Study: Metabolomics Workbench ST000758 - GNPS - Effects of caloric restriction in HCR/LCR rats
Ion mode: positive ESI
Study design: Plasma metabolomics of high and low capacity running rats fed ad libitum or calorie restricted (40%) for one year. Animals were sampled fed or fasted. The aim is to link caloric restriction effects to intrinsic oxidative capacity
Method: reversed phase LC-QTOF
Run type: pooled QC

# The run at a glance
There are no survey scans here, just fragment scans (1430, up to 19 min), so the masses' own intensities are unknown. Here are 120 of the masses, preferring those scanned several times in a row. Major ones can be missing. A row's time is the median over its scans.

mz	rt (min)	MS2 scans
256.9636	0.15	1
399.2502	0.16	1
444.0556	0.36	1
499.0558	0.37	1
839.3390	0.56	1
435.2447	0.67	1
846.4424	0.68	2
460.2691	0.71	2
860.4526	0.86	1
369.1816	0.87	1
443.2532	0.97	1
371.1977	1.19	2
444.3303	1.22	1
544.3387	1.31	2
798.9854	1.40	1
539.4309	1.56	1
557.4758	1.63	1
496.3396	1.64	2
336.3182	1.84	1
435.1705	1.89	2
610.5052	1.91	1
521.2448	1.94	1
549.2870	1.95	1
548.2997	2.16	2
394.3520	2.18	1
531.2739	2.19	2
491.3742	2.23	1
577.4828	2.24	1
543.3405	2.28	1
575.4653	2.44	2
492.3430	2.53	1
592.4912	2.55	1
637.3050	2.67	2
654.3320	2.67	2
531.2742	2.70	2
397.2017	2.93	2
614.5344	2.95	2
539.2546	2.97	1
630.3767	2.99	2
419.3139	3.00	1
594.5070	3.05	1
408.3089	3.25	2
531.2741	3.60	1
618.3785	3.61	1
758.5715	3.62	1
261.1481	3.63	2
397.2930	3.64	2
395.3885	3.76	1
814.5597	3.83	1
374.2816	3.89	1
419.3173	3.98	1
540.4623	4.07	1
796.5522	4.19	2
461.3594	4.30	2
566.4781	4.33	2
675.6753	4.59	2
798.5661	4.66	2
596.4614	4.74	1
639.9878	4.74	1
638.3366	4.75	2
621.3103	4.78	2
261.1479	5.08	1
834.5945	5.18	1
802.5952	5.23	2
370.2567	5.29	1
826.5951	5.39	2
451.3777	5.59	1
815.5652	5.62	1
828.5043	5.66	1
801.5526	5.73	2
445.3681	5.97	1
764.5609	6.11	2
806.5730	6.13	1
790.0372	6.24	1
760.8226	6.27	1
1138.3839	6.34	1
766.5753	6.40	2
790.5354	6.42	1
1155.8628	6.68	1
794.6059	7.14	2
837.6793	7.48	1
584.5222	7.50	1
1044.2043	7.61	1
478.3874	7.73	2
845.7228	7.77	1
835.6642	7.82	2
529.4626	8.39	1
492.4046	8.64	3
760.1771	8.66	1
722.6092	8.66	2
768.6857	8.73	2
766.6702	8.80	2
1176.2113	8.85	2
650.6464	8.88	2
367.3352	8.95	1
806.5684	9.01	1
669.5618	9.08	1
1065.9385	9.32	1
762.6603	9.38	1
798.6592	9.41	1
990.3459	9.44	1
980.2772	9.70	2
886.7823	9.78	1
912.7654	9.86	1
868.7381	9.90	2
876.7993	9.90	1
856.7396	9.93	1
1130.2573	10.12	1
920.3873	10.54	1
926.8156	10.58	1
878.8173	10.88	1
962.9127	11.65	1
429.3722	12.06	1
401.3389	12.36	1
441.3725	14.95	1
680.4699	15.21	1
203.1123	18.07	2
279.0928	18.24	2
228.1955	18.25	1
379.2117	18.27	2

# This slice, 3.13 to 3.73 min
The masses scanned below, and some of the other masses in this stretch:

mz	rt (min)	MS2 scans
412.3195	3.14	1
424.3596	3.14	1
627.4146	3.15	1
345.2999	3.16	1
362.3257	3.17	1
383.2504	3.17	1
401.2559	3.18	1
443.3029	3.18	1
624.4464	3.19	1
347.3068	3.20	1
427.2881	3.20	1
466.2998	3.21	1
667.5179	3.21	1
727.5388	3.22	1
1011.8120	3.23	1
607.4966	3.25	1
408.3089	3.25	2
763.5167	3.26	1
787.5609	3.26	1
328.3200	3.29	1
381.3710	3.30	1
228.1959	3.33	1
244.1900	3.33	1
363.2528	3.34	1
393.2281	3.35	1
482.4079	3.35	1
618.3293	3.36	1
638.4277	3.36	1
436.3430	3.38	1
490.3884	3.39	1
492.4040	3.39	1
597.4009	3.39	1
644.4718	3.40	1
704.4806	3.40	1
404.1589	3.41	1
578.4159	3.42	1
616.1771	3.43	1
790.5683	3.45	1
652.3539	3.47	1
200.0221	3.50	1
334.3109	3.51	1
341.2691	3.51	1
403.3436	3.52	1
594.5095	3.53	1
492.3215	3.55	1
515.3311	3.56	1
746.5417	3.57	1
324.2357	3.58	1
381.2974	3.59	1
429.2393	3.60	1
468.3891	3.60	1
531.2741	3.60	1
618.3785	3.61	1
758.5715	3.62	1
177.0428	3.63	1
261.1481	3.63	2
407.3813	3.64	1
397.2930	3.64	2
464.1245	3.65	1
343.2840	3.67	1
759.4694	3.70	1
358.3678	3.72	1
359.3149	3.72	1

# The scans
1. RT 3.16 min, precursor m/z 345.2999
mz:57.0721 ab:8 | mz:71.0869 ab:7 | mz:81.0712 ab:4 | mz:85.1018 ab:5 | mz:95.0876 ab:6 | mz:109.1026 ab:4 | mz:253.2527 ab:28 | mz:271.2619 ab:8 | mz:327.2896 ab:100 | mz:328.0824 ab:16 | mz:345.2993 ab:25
Tentatively the lipid MG 17:0 (C20H40O4, [M+H]+).
Fragment ions: 345.2993 = C20H41O4+ precursor; 327.2896 = C20H39O3+ loss of H2O; 271.2619 = C17H35O2+ loss of C3H6O2; 253.2527 = C17H33O+ loss of C3H8O3; 85.1018 = C6H13+

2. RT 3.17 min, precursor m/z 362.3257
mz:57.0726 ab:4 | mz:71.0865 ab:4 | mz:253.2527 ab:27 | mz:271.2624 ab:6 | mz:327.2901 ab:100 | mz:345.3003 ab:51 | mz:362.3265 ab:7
Appears at about the same time as scan 1, and together they fit one molecule, C20H40O4, as [M+H]+ there and [M+NH4]+ here. Likely the lipid MG 17:0 (C20H40O4, [M+NH4]+).
Fragment ions: 362.3265 = C20H44NO4+ precursor; 345.3003 = C20H41O4+ loss of NH3; 327.2901 = C20H39O3+ loss of H2O + NH3; 271.2624 = C17H35O2+ loss of C3H9NO2; 253.2527 = C17H33O+; 71.0865 = C5H11+

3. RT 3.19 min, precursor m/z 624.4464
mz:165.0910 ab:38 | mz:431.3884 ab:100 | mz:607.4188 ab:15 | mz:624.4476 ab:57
C35H62NO8+; most likely C35H58O8 as [M+NH4]+. No structure assigned. Class: Prenol lipids.
Chance of each structure for C35H58O8 [M+NH4]+: 23% Cc1c(C)c2c(c(C)c1OC1OC(C(=O)O)C(O)C(O)C1O)CCC(C)(CCCC(C)CCCC(C)CCCC(C)C)O2 (in silico); 77% not listed
Fragment ions: 624.4476 = C35H62NO8+ precursor; 607.4188 = C35H59O8+ loss of NH3; 431.3884 = C29H51O2+ loss of C6H11NO6; 165.0910 = C10H13O2+

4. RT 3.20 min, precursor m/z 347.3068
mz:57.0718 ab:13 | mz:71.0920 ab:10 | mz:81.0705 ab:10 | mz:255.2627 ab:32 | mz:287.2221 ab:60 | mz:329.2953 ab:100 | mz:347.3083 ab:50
Best ion formula, uncertain: C20H41O4+. The selected precursor is its M+2 isotope peak.

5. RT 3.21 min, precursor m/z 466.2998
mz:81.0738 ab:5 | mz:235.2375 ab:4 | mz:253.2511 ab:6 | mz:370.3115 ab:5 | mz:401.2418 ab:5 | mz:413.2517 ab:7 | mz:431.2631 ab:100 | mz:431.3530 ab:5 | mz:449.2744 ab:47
Precursor loses NH3 to 449.2744, H2O + NH3 to 431.2631. Tentative formulas, best first: C22H44NO9+, score 0.75. The first would be C22H40O9 as [M+NH4]+. Assuming C22H44NO9+: assigned ions: 449.2744 C22H41O9+, 431.2631 C22H39O8+, 413.2517 C22H37O7+.

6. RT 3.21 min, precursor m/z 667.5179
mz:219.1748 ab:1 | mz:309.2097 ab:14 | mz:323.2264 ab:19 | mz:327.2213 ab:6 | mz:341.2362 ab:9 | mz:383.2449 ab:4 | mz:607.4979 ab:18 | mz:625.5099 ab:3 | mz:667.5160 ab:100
Precursor loses C2H2O to 625.5099, C2H4O2 to 607.4979.

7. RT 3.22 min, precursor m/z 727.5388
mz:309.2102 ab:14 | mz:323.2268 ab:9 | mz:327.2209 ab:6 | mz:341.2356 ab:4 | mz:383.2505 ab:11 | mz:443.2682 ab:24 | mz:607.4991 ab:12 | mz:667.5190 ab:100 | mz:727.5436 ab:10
Precursor loses C2H4O2 to 667.5190. Tentative formulas, best first: C40H76N2O7P+, score 0.27.

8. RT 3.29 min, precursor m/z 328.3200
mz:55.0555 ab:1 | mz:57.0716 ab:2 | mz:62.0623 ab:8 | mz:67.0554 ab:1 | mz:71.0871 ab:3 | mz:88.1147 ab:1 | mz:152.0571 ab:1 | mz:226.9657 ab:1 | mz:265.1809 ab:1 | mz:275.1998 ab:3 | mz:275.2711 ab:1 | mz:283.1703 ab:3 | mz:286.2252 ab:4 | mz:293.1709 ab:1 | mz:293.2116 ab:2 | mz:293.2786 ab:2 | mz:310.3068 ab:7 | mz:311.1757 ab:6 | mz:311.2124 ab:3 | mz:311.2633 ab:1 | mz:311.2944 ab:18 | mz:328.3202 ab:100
Ion formula C20H42NO2+; adduct and structure open.

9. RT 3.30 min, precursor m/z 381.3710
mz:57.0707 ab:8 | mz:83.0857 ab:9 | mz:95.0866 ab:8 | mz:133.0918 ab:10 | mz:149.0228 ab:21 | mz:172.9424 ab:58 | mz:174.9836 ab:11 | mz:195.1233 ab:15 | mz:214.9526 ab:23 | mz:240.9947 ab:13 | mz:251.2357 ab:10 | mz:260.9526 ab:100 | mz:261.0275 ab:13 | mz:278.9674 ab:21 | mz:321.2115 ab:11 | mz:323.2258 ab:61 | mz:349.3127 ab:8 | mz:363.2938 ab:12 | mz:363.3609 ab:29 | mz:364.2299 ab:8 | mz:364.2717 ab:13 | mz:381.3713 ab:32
Best ion formula, uncertain: C25H49O2+. A better scan would help confirm this.

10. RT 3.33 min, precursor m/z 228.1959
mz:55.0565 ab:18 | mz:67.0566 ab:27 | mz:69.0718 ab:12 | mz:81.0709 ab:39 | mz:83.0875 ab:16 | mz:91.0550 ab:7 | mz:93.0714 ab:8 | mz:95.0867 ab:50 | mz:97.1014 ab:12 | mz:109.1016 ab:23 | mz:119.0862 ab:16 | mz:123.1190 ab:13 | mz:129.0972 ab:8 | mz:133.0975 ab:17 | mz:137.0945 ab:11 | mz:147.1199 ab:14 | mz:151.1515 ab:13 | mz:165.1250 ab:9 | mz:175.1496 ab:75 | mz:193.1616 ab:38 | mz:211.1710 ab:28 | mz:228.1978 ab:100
Ion formula C13H26NO2+; adduct and structure open. A better scan would help confirm this.

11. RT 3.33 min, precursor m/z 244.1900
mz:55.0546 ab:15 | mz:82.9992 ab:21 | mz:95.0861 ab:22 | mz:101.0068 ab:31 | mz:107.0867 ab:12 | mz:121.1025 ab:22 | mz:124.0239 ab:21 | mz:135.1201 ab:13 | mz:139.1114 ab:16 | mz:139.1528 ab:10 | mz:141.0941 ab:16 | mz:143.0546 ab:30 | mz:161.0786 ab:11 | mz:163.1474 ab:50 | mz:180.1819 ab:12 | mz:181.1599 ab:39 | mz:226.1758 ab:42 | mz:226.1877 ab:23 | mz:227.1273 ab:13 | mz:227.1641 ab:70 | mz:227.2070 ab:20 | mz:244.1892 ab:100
Ion formula C13H26NO3+; adduct and structure open.

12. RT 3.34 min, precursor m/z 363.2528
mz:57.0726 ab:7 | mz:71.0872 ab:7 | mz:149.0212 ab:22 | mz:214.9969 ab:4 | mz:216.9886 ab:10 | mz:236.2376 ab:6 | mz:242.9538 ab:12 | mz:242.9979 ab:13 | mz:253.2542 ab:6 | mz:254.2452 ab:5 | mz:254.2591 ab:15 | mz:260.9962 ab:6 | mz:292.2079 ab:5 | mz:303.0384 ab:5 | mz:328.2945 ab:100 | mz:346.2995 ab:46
Best ion formula, uncertain: C22H35O4+. Much of the strong signal is not assigned to this ion.

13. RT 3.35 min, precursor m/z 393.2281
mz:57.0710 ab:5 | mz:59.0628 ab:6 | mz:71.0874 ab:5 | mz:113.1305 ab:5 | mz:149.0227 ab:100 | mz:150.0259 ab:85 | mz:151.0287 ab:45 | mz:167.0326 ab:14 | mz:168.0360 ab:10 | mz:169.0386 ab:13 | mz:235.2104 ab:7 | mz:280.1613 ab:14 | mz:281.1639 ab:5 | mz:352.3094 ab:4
Best ion formula, uncertain: C22H33O6+. A better scan would help confirm this.

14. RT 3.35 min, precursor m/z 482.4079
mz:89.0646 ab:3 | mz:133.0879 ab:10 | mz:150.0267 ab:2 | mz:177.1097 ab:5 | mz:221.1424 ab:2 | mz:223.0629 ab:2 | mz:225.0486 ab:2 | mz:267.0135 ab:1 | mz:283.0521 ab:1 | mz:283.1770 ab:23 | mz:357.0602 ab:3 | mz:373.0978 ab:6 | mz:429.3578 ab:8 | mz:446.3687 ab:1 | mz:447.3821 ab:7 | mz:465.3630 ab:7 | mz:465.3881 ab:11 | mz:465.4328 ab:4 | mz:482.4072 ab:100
Best ion formula, uncertain: C25H56NO7+. A better scan would help confirm this.

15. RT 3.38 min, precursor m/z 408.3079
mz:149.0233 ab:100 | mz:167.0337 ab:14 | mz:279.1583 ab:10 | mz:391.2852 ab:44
C24H42NO4+; most likely C24H38O4 as [M+NH4]+. No structure assigned.
Fragment ions: 391.2852 = C24H39O4+ loss of NH3; 279.1583 = C16H23O4+ loss of C8H19N; 167.0337 = C8H7O4+; 149.0233 = C8H5O3+

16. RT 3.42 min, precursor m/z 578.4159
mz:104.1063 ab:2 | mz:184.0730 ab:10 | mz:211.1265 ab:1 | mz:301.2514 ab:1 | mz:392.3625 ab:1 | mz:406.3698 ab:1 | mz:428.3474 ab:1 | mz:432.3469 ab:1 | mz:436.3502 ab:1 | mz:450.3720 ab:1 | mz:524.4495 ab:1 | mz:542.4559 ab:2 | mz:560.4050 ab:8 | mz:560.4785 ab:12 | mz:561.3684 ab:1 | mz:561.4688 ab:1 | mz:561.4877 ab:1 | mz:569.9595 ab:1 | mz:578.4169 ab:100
Level 3: LPC 22:1 | C30H60NO7P | [M+H]+.
Fragment ions: 578.4169 = C30H61NO7P+ precursor; 560.4050 = C30H59NO6P+ loss of H2O; 450.3720 = C24H53NO4P+ loss of C6H8O3; 432.3469 = C27H46NO3+; 406.3698 = C26H48NO2+; 301.2514 = C21H33O+; 184.0730 = C5H15NO4P+; 104.1063 = C5H14NO+

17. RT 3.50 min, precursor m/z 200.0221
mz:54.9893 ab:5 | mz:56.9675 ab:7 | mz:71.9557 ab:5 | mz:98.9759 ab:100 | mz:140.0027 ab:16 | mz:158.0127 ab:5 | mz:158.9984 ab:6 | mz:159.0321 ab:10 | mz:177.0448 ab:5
Probably not a sample metabolite as such: calcium adduct ion, CaC6H10NO4+.

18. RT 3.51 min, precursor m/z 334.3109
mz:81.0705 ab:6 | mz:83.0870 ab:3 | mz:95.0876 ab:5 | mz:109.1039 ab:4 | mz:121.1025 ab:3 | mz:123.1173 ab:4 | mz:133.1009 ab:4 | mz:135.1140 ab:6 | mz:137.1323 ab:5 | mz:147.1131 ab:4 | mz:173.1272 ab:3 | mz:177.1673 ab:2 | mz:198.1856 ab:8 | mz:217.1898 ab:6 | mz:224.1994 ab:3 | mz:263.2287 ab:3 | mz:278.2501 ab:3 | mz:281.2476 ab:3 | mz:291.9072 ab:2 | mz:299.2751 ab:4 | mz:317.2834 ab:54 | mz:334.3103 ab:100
Ion formula C22H40NO+; adduct and structure open.
Fragment ions: 334.3103 = C22H40NO+ precursor; 317.2834 = C22H37O+ loss of NH3; 299.2751 = C22H35+ loss of H2O + NH3; 198.1856 = C12H24NO+ loss of C10H16; 137.1323 = C10H17+ loss of C12H23NO; 133.1009 = C10H13+; 123.1173 = C9H15+; 81.0705 = C6H9+

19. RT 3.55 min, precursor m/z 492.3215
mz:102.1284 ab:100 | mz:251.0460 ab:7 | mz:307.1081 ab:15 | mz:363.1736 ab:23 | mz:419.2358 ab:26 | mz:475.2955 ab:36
Precursor loses NH3 to 475.2955. Tentative formulas, best first: C28H47NO4P+, score 0.77. Assuming C28H47NO4P+: assigned product ions: 475.2955 C28H44O4P+, 419.2358 C24H36O4P+, 363.1736 C20H28O4P+, 307.1081 C16H20O4P+, 251.0460 C12H12O4P+.

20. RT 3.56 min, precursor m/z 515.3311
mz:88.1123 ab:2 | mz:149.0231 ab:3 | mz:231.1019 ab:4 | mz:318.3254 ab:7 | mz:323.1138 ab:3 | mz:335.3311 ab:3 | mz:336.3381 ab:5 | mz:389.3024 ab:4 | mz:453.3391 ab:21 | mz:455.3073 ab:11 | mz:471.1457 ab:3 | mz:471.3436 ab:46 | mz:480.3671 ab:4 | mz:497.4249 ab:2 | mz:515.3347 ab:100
Precursor loses CO2 to 471.3436. Small ions: 88.1123 C5H14N+.

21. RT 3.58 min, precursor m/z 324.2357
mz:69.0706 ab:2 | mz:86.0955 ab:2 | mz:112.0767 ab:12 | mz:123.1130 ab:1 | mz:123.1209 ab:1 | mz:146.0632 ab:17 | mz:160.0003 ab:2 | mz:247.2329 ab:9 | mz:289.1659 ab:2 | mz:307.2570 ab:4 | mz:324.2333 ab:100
Small ions: 112.0767 C6H10NO+, 86.0955 C5H12N+, 69.0706 C5H9+.

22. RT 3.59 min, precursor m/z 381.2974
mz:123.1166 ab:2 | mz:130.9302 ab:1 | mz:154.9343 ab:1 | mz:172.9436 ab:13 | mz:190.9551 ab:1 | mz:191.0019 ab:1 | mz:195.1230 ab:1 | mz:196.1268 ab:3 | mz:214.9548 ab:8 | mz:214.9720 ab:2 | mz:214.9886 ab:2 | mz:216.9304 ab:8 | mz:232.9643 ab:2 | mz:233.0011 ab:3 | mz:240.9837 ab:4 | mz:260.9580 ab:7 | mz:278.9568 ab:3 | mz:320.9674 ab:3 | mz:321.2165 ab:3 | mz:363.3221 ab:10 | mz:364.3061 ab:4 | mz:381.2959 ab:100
Best ion formula, uncertain: C21H42NaO4+. Another ion of the same compound would help confirm this.

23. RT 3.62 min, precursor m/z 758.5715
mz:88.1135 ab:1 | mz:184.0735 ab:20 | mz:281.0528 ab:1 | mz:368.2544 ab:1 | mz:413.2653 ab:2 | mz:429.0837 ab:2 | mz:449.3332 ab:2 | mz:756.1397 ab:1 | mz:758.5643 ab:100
phosphatidylcholine; PC 34:2; C42H80NO8P; [M+H]+.
Fragment ions: 758.5643 = C42H81NO8P+ precursor; 413.2653 = C19H42O7P+; 368.2544 = C17H39NO5P+; 184.0735 = C5H15NO4P+

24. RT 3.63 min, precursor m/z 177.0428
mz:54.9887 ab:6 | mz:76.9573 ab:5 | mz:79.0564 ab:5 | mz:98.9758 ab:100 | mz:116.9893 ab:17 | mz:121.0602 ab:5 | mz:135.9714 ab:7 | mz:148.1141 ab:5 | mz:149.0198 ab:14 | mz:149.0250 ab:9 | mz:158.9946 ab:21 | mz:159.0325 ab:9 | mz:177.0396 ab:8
Reads as metal adduct ion.

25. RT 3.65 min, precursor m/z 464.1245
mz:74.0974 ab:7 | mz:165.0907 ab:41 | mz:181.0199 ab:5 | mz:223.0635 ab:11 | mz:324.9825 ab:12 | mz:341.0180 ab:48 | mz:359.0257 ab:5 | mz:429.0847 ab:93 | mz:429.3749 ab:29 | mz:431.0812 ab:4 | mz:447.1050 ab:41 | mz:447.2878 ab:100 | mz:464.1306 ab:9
Reads as siloxane background ion.

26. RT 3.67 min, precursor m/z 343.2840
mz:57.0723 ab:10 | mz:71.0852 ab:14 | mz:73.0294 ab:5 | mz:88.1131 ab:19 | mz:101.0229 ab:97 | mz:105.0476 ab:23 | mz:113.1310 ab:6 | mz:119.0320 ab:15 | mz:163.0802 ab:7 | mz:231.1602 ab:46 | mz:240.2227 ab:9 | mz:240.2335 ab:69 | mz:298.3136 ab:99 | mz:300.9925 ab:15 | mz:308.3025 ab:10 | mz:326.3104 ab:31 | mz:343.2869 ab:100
Small ions: 101.0229 C4H5O3+, 88.1131 C5H14N+, 71.0852 C5H11+.

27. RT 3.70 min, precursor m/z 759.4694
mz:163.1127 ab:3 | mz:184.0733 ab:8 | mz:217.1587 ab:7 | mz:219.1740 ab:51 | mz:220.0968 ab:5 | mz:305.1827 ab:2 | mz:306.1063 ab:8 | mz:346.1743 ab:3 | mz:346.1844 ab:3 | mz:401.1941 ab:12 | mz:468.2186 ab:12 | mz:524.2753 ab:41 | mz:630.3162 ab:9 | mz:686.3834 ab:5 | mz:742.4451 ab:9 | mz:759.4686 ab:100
Precursor loses NH3 to 742.4451. Small ions: 163.1127 C11H15O+. Tentative formulas, best first: C44H63N4O7+, score 0.13.

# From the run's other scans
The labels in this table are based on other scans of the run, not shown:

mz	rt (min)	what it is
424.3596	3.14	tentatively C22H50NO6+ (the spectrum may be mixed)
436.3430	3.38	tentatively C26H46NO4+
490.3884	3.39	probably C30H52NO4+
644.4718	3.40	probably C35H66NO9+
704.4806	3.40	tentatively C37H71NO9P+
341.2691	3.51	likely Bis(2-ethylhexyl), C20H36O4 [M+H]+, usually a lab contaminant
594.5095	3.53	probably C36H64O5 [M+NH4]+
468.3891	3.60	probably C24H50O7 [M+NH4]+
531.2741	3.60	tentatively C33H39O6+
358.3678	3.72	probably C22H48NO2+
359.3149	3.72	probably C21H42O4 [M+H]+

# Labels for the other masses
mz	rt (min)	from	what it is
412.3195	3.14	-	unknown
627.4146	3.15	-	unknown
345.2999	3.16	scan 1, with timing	probably [M+H]+ of the molecule that gives 362.3257 (likely MG 17:0)
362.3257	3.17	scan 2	likely MG 17:0, C20H40O4 [M+NH4]+
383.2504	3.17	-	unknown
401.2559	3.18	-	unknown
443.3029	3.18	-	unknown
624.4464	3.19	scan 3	probably C35H58O8 [M+NH4]+
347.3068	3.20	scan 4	perhaps an isotope peak of C20H41O4+
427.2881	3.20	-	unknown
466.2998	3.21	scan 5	unknown
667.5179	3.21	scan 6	unknown
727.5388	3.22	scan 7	unknown
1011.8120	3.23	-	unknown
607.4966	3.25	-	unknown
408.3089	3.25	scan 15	probably C24H38O4 [M+NH4]+
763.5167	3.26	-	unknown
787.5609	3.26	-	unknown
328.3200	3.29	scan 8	probably C20H42NO2+
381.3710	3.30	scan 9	tentatively C25H49O2+
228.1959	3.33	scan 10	probably C13H26NO2+
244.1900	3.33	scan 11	probably C13H26NO3+
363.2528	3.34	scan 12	tentatively C22H35O4+ (the spectrum may be mixed)
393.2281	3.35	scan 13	tentatively C22H33O6+
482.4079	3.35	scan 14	tentatively C25H56NO7+
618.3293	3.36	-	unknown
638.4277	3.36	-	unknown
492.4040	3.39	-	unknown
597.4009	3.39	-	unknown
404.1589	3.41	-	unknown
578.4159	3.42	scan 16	LPC 22:1, C30H60NO7P [M+H]+
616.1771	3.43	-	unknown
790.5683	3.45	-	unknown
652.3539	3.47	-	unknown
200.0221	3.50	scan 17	probably a calcium adduct ion
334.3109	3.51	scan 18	C22H40NO+
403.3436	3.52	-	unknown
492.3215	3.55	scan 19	unknown
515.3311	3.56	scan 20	unknown
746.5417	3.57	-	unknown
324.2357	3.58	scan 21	unknown
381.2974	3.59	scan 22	tentatively C21H42NaO4+
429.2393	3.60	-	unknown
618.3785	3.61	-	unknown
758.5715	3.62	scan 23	PC 34:2, C42H80NO8P [M+H]+
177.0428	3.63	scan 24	probably a metal adduct ion
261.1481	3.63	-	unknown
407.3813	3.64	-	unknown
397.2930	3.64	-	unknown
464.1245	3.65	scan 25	probably a siloxane background ion
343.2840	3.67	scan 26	unknown
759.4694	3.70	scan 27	unknown

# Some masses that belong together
- At 3.17 min, 2 masses probably come from one molecule, likely MG 17:0 (C20H40O4): 362.3257 [M+NH4]+ and 345.2999 [M+H]+.